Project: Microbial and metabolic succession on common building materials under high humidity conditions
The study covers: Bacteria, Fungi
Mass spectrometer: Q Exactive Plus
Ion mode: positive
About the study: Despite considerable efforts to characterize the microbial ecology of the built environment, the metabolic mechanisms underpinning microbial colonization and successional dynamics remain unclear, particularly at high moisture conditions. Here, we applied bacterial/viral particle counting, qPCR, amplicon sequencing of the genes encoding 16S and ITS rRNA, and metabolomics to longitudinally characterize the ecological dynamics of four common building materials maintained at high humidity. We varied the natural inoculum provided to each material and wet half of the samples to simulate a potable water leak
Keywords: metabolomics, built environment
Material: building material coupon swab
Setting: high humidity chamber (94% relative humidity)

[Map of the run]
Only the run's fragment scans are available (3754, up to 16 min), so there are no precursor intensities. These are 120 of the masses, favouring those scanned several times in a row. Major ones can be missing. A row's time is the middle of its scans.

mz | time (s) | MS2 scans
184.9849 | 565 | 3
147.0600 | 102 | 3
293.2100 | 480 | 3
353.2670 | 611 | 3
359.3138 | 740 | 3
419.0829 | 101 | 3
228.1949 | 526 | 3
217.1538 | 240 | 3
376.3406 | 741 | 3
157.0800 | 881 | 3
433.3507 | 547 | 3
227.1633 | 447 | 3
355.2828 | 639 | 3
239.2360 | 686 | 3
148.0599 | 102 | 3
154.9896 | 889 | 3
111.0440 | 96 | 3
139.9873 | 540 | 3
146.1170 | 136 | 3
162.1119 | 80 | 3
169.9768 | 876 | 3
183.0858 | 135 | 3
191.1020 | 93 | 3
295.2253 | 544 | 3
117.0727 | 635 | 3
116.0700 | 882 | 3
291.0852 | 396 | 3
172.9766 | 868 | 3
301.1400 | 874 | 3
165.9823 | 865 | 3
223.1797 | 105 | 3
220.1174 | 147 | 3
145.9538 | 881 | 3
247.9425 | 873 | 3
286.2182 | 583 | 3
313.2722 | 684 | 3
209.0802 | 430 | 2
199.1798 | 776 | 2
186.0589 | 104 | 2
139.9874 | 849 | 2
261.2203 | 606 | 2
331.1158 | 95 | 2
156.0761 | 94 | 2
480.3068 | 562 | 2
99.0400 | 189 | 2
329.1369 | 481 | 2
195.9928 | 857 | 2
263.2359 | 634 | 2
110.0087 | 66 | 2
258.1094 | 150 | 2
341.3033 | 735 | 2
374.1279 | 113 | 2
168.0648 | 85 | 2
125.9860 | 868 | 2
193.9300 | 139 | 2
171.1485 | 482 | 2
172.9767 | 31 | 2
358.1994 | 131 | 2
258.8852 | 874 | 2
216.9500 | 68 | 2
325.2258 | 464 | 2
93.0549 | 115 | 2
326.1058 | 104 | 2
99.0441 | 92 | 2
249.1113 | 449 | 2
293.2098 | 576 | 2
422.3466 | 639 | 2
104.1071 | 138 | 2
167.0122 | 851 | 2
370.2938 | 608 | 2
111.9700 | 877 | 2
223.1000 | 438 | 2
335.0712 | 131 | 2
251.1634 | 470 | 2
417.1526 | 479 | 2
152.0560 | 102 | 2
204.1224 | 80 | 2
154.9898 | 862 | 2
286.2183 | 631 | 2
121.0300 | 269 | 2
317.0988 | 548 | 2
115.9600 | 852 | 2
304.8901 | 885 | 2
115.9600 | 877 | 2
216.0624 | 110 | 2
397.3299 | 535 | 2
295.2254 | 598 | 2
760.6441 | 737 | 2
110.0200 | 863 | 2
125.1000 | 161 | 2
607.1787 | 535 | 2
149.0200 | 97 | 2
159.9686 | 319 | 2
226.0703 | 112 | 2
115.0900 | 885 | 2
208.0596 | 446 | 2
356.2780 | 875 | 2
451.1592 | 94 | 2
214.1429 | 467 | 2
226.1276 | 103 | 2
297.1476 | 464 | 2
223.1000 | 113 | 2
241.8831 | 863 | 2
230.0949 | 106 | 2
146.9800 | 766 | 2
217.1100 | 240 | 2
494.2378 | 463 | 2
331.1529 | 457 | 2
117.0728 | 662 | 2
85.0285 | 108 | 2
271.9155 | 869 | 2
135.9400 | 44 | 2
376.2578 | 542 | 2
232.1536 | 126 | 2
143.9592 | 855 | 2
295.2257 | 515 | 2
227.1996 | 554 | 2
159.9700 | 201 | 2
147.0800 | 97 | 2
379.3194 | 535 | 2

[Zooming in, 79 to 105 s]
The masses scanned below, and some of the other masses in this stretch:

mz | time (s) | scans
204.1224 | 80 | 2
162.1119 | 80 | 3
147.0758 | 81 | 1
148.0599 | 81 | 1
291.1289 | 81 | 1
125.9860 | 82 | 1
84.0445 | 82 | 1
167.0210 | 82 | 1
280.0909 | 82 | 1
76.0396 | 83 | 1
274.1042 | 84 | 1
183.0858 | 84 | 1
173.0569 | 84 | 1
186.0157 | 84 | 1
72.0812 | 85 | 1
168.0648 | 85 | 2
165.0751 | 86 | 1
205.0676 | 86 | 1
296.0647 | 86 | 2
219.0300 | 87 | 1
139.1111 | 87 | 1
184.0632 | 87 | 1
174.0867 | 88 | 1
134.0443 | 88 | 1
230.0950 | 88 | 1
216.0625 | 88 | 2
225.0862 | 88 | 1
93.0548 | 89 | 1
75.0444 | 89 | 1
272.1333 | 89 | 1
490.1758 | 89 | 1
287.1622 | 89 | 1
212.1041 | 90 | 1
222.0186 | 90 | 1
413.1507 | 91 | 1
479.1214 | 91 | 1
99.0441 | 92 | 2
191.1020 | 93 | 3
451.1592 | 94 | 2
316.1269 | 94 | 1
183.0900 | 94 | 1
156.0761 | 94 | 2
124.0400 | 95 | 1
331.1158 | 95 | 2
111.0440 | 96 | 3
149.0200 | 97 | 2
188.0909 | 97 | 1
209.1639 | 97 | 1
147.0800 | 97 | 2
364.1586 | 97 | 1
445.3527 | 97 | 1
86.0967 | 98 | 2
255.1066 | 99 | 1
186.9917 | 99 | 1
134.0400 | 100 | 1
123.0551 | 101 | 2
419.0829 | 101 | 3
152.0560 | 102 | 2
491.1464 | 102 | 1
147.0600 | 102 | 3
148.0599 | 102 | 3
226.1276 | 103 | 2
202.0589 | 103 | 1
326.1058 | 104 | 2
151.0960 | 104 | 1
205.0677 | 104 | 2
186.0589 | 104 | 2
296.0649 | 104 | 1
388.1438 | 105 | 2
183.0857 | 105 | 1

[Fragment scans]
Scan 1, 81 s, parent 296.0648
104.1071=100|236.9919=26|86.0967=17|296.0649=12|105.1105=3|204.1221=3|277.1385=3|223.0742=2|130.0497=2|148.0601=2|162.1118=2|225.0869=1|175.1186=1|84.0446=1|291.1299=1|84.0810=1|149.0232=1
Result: C8H20NO6P, seen as [M+K]+; assigned to Glycero-3-phosphocholine, C[N+](C)(C)CCOP(=O)([O-])OCC(O)CO.
Assigned peaks:
  86.0967 = C5H12N+
  104.1071 = C5H14NO+ choline
  236.9919 = C5H11KO6P+ (C3H9N lost)
  296.0649 = precursor
Chance of each structure for C8H20NO6P [M+K]+:
  Glycero-3-phosphocholine, C[N+](C)(C)CCOP(=O)([O-])OCC(O)CO (95%)
  not listed (5%)

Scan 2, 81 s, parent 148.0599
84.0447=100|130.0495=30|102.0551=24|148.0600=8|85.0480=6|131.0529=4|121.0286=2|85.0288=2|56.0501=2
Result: Neutral formula C5H9NO4 ([M+H]+); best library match glutamic acid, SMILES NC(CCC(=O)O)C(=O)O. Isomers are not excluded.
Assigned peaks:
  56.0501 = C3H6N+ (C2H4O4 lost)
  84.0447 = C4H6NO+ (CH2O2 + H2O lost)
  85.0288 = C4H5O2+ (CH5NO2 lost)
  102.0551 = C4H8NO2+ (CH2O2 lost)
  130.0495 = C5H8NO3+ (H2O lost)
  148.0600 = precursor

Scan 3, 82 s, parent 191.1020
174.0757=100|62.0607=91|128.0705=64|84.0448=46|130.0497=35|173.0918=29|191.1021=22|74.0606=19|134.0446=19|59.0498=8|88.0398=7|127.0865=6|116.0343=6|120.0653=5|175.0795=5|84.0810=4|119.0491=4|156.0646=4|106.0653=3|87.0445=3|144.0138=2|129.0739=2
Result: Tentatively n5-(2-hydroxyethyl)-l-glutamine, NC(CCC(=O)NCCO)C(=O)O (C7H14N2O4, [M+H]+). Likely class: Carboxylic acids and derivatives.
Assigned peaks:
  59.0498 = C3H7O+ (C4H8N2O3 lost)
  62.0607 = C2H8NO+ (C5H7NO3 lost)
  74.0606 = C3H8NO+ (C4H7NO3 lost)
  84.0448 = C4H6NO+ (C3H9NO3 lost)
  84.0810 = C5H10N+ (C2H5NO4 lost)
  88.0398 = C3H6NO2+ (C4H9NO2 lost)
  116.0343 = C4H6NO3+ (C3H9NO lost)
  120.0653 = C4H10NO3+ (C3H5NO lost)
  127.0865 = C6H11N2O+ (CH2O2 + H2O lost)
  128.0705 = C6H10NO2+ (CH5NO2 lost)
  130.0497 = C5H8NO3+ (C2H7NO lost)
  134.0446 = C4H8NO4+ (C3H7N lost)
  173.0918 = C7H13N2O3+ (H2O lost)
  174.0757 = C7H12NO4+ (NH3 lost)
  191.1021 = precursor
Chance of each structure for C7H14N2O4 [M+H]+:
  n5-(2-hydroxyethyl)-l-glutamine, NC(CCC(=O)NCCO)C(=O)O (63%)
  2-amino-5-(2-aminoethoxy)-5-oxopentanoic acid, NCCOC(=O)CCC(N)C(=O)O (12%)
  not listed (25%)

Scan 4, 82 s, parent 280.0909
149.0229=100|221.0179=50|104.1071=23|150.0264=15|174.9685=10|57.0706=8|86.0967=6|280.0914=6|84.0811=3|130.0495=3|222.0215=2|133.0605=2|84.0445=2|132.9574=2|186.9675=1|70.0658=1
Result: Elutes with scan 1, and the two masses fit one molecule, C8H20NO6P, as [M+K]+ there and [M+Na]+ here. [M+Na]+ of C8H20NO6P, probably Glycero-3-phosphocholine, C[N+](C)(C)CCOP(=O)([O-])OCC(O)CO.

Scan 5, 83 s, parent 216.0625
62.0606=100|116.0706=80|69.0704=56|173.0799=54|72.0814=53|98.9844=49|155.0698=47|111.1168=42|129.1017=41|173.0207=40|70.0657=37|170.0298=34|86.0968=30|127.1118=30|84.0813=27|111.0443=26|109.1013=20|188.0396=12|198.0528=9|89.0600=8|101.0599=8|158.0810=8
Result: Ion formula probably C5H15NO6P+.
Assigned peaks:
  62.0606 = C2H8NO+ (C3H7O5P lost)
  69.0704 = C5H9+
  70.0657 = C4H8N+
  72.0814 = C4H10N+ (CH5O6P lost)
  84.0813 = C5H10N+
  86.0968 = C5H12N+ (H3O6P lost)
  89.0600 = C4H9O2+ (CH6NO4P lost)
  98.9844 = H4O4P+ (C5H11NO2 lost)
  101.0599 = C5H9O2+
  116.0706 = C5H10NO2+
  173.0207 = C3H10O6P+ (C2H5N lost)
  198.0528 = C5H13NO5P+ (H2O lost)

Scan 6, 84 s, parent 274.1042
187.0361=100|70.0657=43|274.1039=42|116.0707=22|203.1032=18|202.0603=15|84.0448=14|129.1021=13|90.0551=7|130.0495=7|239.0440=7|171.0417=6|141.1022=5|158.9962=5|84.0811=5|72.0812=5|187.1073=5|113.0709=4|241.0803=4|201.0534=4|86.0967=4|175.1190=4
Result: Ion formula probably C13H17NNaO4+.
Assigned peaks:
  70.0657 = C4H8N+
  72.0812 = C4H10N+
  84.0448 = C4H6NO+ (C9H11NaO3 lost)
  84.0811 = C5H10N+ (C8H7NaO4 lost)
  90.0551 = C3H8NO2+ (C10H9NaO2 lost)
  116.0707 = C5H10NO2+ (C8H7NaO2 lost)
  130.0495 = C5H8NO3+ (C8H9NaO lost)
  171.0417 = C9H8NaO2+ (C4H9NO2 lost)
  187.0361 = C9H8NaO3+ (C4H9NO lost)
  201.0534 = C12H9O3+
  202.0603 = C10H11NaO3+•
  203.1032 = C11H16NaO2+ (C2HNO2 lost)
  274.1039 = precursor

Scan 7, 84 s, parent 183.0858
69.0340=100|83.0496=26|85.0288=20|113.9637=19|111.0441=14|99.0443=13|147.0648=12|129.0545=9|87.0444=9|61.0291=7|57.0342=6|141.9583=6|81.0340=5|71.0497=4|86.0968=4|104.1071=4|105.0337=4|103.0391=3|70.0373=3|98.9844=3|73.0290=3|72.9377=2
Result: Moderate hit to Mannitol, OCC(O)C(O)C(O)C(O)CO; C6H14O6 as [M+H]+. The formula is firmer than the structure. A positional isomer or stereoisomer could give the same spectrum.
Assigned peaks:
  57.0342 = C3H5O+
  61.0291 = C2H5O2+ (C4H10O4 lost)
  69.0340 = C4H5O+
  71.0497 = C4H7O+
  73.0290 = C3H5O2+
  81.0340 = C5H5O+
  83.0496 = C5H7O+
  85.0288 = C4H5O2+
  87.0444 = C4H7O2+
  99.0443 = C5H7O2+
  103.0391 = C4H7O3+
  111.0441 = C6H7O2+
  129.0545 = C6H9O3+ (3 H2O lost)
  147.0648 = C6H11O4+ (2 H2O lost)

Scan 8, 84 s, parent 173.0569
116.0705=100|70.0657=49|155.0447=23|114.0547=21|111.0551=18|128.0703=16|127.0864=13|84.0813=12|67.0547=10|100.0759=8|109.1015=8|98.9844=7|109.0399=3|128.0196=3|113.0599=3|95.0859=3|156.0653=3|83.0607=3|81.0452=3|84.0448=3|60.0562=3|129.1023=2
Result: Small ions: 155.0447 C6H7N2O3+, 114.0547 C5H8NO2+, 111.0551 C5H7N2O+, 70.0657 C4H8N+, 67.0547 C5H7+. Formula: undetermined. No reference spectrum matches.

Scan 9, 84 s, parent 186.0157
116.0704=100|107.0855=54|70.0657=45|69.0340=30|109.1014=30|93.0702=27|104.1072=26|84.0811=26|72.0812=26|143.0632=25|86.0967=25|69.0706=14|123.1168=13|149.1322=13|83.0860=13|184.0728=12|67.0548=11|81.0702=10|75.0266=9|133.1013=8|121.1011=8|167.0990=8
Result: Appears at about the same time as scan 2, and together they fit one molecule, C5H9NO4, as [M+H]+ there and [M+K]+ here. Going by this scan only: Formula: undetermined. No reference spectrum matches.

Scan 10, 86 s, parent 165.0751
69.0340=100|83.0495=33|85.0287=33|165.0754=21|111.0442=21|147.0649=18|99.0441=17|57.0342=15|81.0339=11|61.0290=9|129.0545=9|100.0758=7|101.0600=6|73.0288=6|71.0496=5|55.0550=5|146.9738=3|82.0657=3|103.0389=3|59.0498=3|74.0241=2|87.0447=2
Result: Appears at about the same time as scan 7, and together they fit one molecule, C6H14O6, as [M+H]+ there and [M+H-H2O]+ here. That would make the ion C6H13O5+.
Assigned peaks:
  55.0550 = C4H7+ (C2H6O5 lost)
  57.0342 = C3H5O+ (C3H8O4 lost)
  61.0290 = C2H5O2+ (C4H8O3 lost)
  69.0340 = C4H5O+
  71.0496 = C4H7O+ (C2H6O4 lost)
  73.0288 = C3H5O2+ (C3H8O3 lost)
  81.0339 = C5H5O+
  83.0495 = C5H7O+
  85.0287 = C4H5O2+
  99.0441 = C5H7O2+
  101.0600 = C5H9O2+ (CH2O2 + H2O lost)
  111.0442 = C6H7O2+ (3 H2O lost)
  129.0545 = C6H9O3+ (2 H2O lost)
  147.0649 = C6H11O4+ (H2O lost)
  165.0754 = precursor

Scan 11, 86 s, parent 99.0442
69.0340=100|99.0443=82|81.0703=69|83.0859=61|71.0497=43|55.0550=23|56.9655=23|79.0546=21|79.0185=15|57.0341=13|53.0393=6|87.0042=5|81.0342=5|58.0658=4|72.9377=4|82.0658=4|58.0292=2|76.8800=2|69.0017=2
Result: Ion formula probably C5H7O2+. Possibly formed in the source.

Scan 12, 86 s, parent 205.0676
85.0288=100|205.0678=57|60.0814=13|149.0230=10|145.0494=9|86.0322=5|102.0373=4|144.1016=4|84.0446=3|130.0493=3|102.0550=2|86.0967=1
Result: Elutes with scan 7, and together they fit one molecule, C6H14O6, as [M+H]+ there and [M+Na]+ here. Mannitol, OCC(O)C(O)C(O)C(O)CO or a close isomer (C6H14O6, [M+Na]+).
Assigned peaks:
  85.0288 = C4H5O2+
  145.0494 = C6H9O4+
  205.0678 = precursor

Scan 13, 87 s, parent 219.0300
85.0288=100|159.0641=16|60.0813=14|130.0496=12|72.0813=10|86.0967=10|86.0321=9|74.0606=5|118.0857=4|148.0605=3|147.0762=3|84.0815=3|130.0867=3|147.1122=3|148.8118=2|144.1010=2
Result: Formula: undetermined. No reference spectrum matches.

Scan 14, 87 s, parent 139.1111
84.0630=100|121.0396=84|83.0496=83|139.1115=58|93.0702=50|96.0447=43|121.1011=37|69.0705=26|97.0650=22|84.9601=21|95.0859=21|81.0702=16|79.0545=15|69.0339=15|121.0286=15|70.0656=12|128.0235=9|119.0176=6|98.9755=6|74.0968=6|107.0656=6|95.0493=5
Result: Neutral losses: H2O to 121.1011, C3H6 to 97.0650, C2H6O to 93.0702, C4H8 to 83.0496. Small ions: 121.1011 C9H13+, 97.0650 C6H9O+, 95.0859 C7H11+, 95.0493 C6H7O+, 93.0702 C7H9+, 83.0496 C5H7O+, 81.0702 C6H9+, 79.0545 C6H7+, 70.0656 C4H8N+, 69.0705 C5H9+, 69.0339 C4H5O+. Formula: undetermined. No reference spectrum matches.

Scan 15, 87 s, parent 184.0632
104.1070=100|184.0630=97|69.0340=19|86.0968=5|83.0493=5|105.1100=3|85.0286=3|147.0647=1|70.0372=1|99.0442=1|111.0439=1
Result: Ion formula probably C5H14NO4S+.
Assigned peaks:
  69.0340 = C4H5O+
  83.0493 = C5H7O+
  86.0968 = C5H12N+ (H2O4S lost)
  104.1070 = C5H14NO+ (SO3 lost)
  184.0630 = precursor

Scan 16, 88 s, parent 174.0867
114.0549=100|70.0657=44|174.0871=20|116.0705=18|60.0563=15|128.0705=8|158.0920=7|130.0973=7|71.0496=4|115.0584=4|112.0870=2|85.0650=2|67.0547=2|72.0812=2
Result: Tentatively 2-oxoarginine, N=C(N)NCCCC(=O)C(=O)O (C6H11N3O3, [M+H]+).
Assigned peaks:
  70.0657 = C4H8N+ (C2H4N2O3 lost)
  114.0549 = C5H8NO2+ (CH4N2O lost)
  116.0705 = C5H10NO2+ (CH2N2O lost)
  130.0973 = C5H12N3O+ (CO2 lost)
  174.0871 = precursor
Chance of each structure for C6H11N3O3 [M+H]+:
  2-oxoarginine, N=C(N)NCCCC(=O)C(=O)O (53%)
  not listed (47%)

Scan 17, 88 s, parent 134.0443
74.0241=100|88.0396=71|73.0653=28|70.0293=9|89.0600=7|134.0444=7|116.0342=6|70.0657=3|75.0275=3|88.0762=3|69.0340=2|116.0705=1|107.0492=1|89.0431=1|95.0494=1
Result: Ion formula C4H8NO4+; adduct and structure open. Likely class: Carboxylic acids and derivatives.
Assigned peaks:
  70.0293 = C3H4NO+ (CH2O2 + H2O lost)
  74.0241 = C2H4NO2+ (C2H4O2 lost)
  88.0396 = C3H6NO2+ (CH2O2 lost)
  116.0342 = C4H6NO3+ (H2O lost)
  134.0444 = precursor

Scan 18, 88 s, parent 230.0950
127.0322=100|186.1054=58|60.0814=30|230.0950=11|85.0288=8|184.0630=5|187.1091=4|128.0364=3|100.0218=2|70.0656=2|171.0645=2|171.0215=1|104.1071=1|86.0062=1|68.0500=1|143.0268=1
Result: Ion formula C9H16N3O2S+; adduct and structure open.
Assigned peaks:
  60.0814 = C3H10N+ (C6H6N2O2S lost)
  85.0288 = C4H5O2+ (C5H11N3S lost)
  127.0322 = C5H7N2S+ (C4H9NO2 lost)
  186.1054 = C8H16N3S+ (CO2 lost)
  230.0950 = precursor

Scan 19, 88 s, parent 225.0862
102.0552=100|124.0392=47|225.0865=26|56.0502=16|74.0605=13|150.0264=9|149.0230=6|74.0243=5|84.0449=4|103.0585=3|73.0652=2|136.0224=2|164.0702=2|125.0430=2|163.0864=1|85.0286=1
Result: Ion formula C10H13N2O4+; adduct and structure open. Likely class: Carboxylic acids and derivatives.
Assigned peaks:
  56.0502 = C3H6N+ (C7H7NO4 lost)
  74.0243 = C2H4NO2+ (C8H9NO2 lost)
  74.0605 = C3H8NO+ (C7H5NO3 lost)
  84.0449 = C4H6NO+ (C6H7NO3 lost)
  102.0552 = C4H8NO2+ (C6H5NO2 lost)
  124.0392 = C6H6NO2+ (C4H7NO2 lost)
  149.0230 = C8H5O3+ (C2H8N2O lost)
  225.0865 = precursor

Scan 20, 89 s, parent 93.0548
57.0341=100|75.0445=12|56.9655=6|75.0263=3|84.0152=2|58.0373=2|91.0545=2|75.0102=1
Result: Ion formula C3H9O3+; adduct and structure open. This ion alone may not settle the call.
Assigned peaks:
  57.0341 = C3H5O+ (2 H2O lost)
  75.0445 = C3H7O2+ (H2O lost)

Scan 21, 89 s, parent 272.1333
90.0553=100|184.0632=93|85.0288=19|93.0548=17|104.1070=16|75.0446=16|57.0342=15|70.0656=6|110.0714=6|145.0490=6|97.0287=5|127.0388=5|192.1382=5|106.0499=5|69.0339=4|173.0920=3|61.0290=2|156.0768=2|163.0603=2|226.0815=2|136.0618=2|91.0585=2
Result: Ion formula probably C9H22NO8+.
Assigned peaks:
  57.0342 = C3H5O+
  69.0339 = C4H5O+
  75.0446 = C3H7O2+ (C6H15NO6 lost)
  85.0288 = C4H5O2+
  93.0548 = C3H9O3+ (C6H13NO5 lost)
  97.0287 = C5H5O2+
  127.0388 = C6H7O3+
  145.0490 = C6H9O4+

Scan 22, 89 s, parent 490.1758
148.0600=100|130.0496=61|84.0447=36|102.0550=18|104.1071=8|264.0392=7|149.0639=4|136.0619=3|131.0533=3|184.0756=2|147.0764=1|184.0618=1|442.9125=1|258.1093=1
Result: Likely magnesium adduct ion: MgC17H30N4O11+.

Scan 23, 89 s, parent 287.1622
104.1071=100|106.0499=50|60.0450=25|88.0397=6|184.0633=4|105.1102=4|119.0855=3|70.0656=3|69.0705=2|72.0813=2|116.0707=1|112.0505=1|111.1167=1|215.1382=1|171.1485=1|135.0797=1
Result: Small ions: 104.1071 C5H14NO+, 88.0397 C3H6NO2+, 60.0450 C2H6NO+. Formula: undetermined. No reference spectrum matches.

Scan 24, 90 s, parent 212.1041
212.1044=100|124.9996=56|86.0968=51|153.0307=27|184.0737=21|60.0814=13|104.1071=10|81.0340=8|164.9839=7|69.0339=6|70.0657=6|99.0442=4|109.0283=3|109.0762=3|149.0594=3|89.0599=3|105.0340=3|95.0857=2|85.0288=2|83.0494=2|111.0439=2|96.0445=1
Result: Ion formula C7H19NO4P+; adduct and structure open. Likely class: Organic phosphoric acids and derivatives.
Assigned peaks:
  60.0814 = C3H10N+ (C4H9O4P lost)
  69.0339 = C4H5O+
  70.0657 = C4H8N+
  81.0340 = C5H5O+
  86.0968 = C5H12N+ (C2H7O4P lost)
  104.1071 = C5H14NO+ (C2H5O3P lost)
  105.0340 = C7H5O+
  124.9996 = C2H6O4P+ (C5H13N lost)
  153.0307 = C4H10O4P+ (C3H9N lost)
  184.0737 = C5H15NO4P+ (C2H4 lost)
  212.1044 = precursor
Chance of each structure for C7H19NO4P [M]+:
  2-[ethoxy(hydroxy)phosphoryl]oxyethyl-trimethylazanium, CCOP(=O)(O)OCC[N+](C)(C)C (32%)
  not listed (68%)

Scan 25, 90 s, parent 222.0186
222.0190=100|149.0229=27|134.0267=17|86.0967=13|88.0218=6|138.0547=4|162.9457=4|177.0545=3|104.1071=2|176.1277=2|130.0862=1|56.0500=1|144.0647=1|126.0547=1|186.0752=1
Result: Ion formula C5H13KNO4S+; adduct and structure open. Likely class: Organic sulfuric acids and derivatives. This ion alone may not settle the call.
Assigned peaks:
  56.0500 = C3H6N+
  86.0967 = C5H12N+ (HKO4S lost)
  88.0218 = C3H6NS+
  134.0267 = C4H8NO2S+
  162.9457 = C2H4KO4S+ (C3H9N lost)
  222.0190 = precursor

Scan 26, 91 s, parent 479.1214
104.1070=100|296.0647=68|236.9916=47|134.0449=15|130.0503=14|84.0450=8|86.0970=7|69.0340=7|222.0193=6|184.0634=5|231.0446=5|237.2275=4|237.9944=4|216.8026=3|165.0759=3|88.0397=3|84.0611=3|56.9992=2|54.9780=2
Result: Small ions: 130.0503 C5H8NO3+, 104.1070 C5H14NO+, 86.0970 C5H12N+, 84.0450 C4H6NO+, 69.0340 C4H5O+. Tentative formulas, best first: C20H23N4O8S+ 0.12. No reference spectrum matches.

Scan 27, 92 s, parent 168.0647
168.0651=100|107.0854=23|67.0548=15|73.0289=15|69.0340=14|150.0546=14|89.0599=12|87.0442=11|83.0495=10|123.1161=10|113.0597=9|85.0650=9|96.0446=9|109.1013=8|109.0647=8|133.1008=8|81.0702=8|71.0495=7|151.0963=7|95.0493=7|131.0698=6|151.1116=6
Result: Ion formula C8H10NO3+; adduct and structure open.
Assigned peaks:
  67.0548 = C5H7+ (C3H3NO3 lost)
  69.0340 = C4H5O+ (C4H5NO2 lost)
  71.0495 = C4H7O+ (C4H3NO2 lost)
  73.0289 = C3H5O2+ (C5H5NO lost)
  81.0702 = C6H9+ (C2HNO3 lost)
  83.0495 = C5H7O+ (C3H3NO2 lost)
  85.0650 = C5H9O+ (C3HNO2 lost)
  87.0442 = C4H7O2+ (C4H3NO lost)
  95.0493 = C6H7O+ (C2H3NO2 lost)
  96.0446 = C5H6NO+ (C3H4O2 lost)
  109.0647 = C7H9O+ (CHNO2 lost)
  113.0597 = C6H9O2+ (C2HNO lost)
  150.0546 = C8H8NO2+ (H2O lost)
  168.0651 = precursor

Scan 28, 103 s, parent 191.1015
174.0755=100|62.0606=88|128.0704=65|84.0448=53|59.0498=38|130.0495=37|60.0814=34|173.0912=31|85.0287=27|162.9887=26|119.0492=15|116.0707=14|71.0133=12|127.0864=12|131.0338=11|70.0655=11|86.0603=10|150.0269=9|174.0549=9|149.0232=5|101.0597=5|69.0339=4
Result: Ion C7H15N2O4+, likely [M+H]+ of C7H14N2O4; structure open. Likely class: Carboxylic acids and derivatives.
Assigned peaks:
  59.0498 = C3H7O+ (C4H8N2O3 lost)
  60.0814 = C3H10N+ (C4H5NO4 lost)
  62.0606 = C2H8NO+ (C5H7NO3 lost)
  69.0339 = C4H5O+ (C3H10N2O3 lost)
  70.0655 = C4H8N+ (C3H7NO4 lost)
  71.0133 = C3H3O2+ (C4H12N2O2 lost)
  84.0448 = C4H6NO+ (C3H9NO3 lost)
  85.0287 = C4H5O2+ (C3H10N2O2 lost)
  86.0603 = C4H8NO+ (C3H7NO3 lost)
  101.0597 = C5H9O2+ (C2H6N2O2 lost)
  116.0707 = C5H10NO2+ (C2H5NO2 lost)
  127.0864 = C6H11N2O+ (CH2O2 + H2O lost)
  128.0704 = C6H10NO2+ (CH5NO2 lost)
  130.0495 = C5H8NO3+ (C2H7NO lost)
  131.0338 = C5H7O4+ (C2H8N2 lost)
  173.0912 = C7H13N2O3+ (H2O lost)
  174.0755 = C7H12NO4+ (NH3 lost)
Chance of each structure for C7H14N2O4 [M+H]+:
  n5-(2-hydroxyethyl)-l-glutamine, NC(CCC(=O)NCCO)C(=O)O (7%)
  2-amino-5-(2-aminoethoxy)-5-oxopentanoic acid, NCCOC(=O)CCC(N)C(=O)O (6%)
  not listed (87%)

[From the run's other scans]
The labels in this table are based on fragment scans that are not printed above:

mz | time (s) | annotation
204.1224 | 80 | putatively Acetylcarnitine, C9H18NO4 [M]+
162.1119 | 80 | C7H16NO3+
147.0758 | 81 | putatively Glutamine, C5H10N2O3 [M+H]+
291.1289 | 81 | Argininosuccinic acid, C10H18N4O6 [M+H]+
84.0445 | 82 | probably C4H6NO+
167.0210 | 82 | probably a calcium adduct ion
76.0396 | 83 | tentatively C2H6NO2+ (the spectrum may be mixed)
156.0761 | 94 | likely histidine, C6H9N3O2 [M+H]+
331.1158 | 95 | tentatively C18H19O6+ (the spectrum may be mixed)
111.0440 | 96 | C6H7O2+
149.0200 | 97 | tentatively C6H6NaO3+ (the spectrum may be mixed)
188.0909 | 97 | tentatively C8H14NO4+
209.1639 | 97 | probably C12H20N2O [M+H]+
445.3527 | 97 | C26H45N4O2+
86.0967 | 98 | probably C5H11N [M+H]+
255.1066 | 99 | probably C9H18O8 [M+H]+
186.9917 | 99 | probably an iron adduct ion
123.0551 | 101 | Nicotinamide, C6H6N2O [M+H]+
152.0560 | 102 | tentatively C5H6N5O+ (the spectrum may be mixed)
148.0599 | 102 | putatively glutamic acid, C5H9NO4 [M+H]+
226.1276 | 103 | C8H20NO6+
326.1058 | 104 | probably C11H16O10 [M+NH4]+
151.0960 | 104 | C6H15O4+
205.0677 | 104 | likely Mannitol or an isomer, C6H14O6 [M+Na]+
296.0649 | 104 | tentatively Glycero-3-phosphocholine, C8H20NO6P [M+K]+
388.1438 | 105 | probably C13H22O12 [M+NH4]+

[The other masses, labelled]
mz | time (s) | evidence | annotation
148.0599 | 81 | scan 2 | putatively glutamic acid, C5H9NO4 [M+H]+
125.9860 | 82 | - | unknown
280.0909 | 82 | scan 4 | likely Glycero-3-phosphocholine, C8H20NO6P [M+Na]+
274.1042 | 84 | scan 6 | tentatively C13H17NNaO4+
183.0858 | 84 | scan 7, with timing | probably [M+H]+ of the molecule that gives 205.0676 (Mannitol or an isomer)
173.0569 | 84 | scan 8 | unknown
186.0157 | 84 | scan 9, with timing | probably [M+K]+ of the molecule that gives 148.0599 (putatively glutamic acid)
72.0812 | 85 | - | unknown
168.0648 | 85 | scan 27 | C8H10NO3+
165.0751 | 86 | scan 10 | C6H13O5+
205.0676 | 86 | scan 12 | Mannitol or an isomer, C6H14O6 [M+Na]+
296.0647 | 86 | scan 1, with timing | probably [M+K]+ of the molecule that gives 280.0909 (likely Glycero-3-phosphocholine)
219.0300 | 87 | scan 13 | unknown
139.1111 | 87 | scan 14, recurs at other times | unknown (perhaps background, or a peak's tail)
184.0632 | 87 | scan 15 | tentatively C5H14NO4S+
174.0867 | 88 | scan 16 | tentatively 2-oxoarginine, C6H11N3O3 [M+H]+
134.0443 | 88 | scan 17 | C4H8NO4+
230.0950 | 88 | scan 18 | C9H16N3O2S+
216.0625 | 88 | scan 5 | tentatively C5H15NO6P+
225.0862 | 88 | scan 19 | C10H13N2O4+
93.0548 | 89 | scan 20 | probably C3H9O3+
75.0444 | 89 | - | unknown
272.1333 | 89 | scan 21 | tentatively C9H22NO8+
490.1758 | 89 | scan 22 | probably a magnesium adduct ion
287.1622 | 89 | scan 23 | unknown
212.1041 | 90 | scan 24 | C7H19NO4P+
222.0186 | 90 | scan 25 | probably C5H13KNO4S+
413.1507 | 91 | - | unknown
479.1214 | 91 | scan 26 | unknown
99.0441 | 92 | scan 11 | tentatively C5H7O2+
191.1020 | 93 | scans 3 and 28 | tentatively n5-(2-hydroxyethyl)-l-glutamine, C7H14N2O4 [M+H]+
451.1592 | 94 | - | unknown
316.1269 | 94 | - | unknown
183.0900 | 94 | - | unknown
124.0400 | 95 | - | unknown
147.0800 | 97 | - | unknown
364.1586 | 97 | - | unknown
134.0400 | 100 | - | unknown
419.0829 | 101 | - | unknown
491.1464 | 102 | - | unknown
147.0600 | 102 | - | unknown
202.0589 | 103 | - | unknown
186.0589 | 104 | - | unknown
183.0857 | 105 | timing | probably [M+H]+ of the molecule that gives 205.0677 (likely Mannitol or an isomer)

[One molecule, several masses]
- At 81 s, 2 masses probably come from one molecule, putatively glutamic acid (C5H9NO4): 148.0599 [M+H]+ and 186.0157 [M+K]+.
- At 82 s, 2 masses probably come from one molecule, likely Glycero-3-phosphocholine (C8H20NO6P): 280.0909 [M+Na]+ and 296.0647 [M+K]+.
- At 86 s, 2 masses probably come from one molecule, Mannitol or an isomer (C6H14O6): 205.0676 [M+Na]+ and 183.0858 [M+H]+.
- At 104 s, 2 masses probably come from one molecule, likely Mannitol or an isomer (C6H14O6): 205.0677 [M+Na]+ and 183.0857 [M+H]+.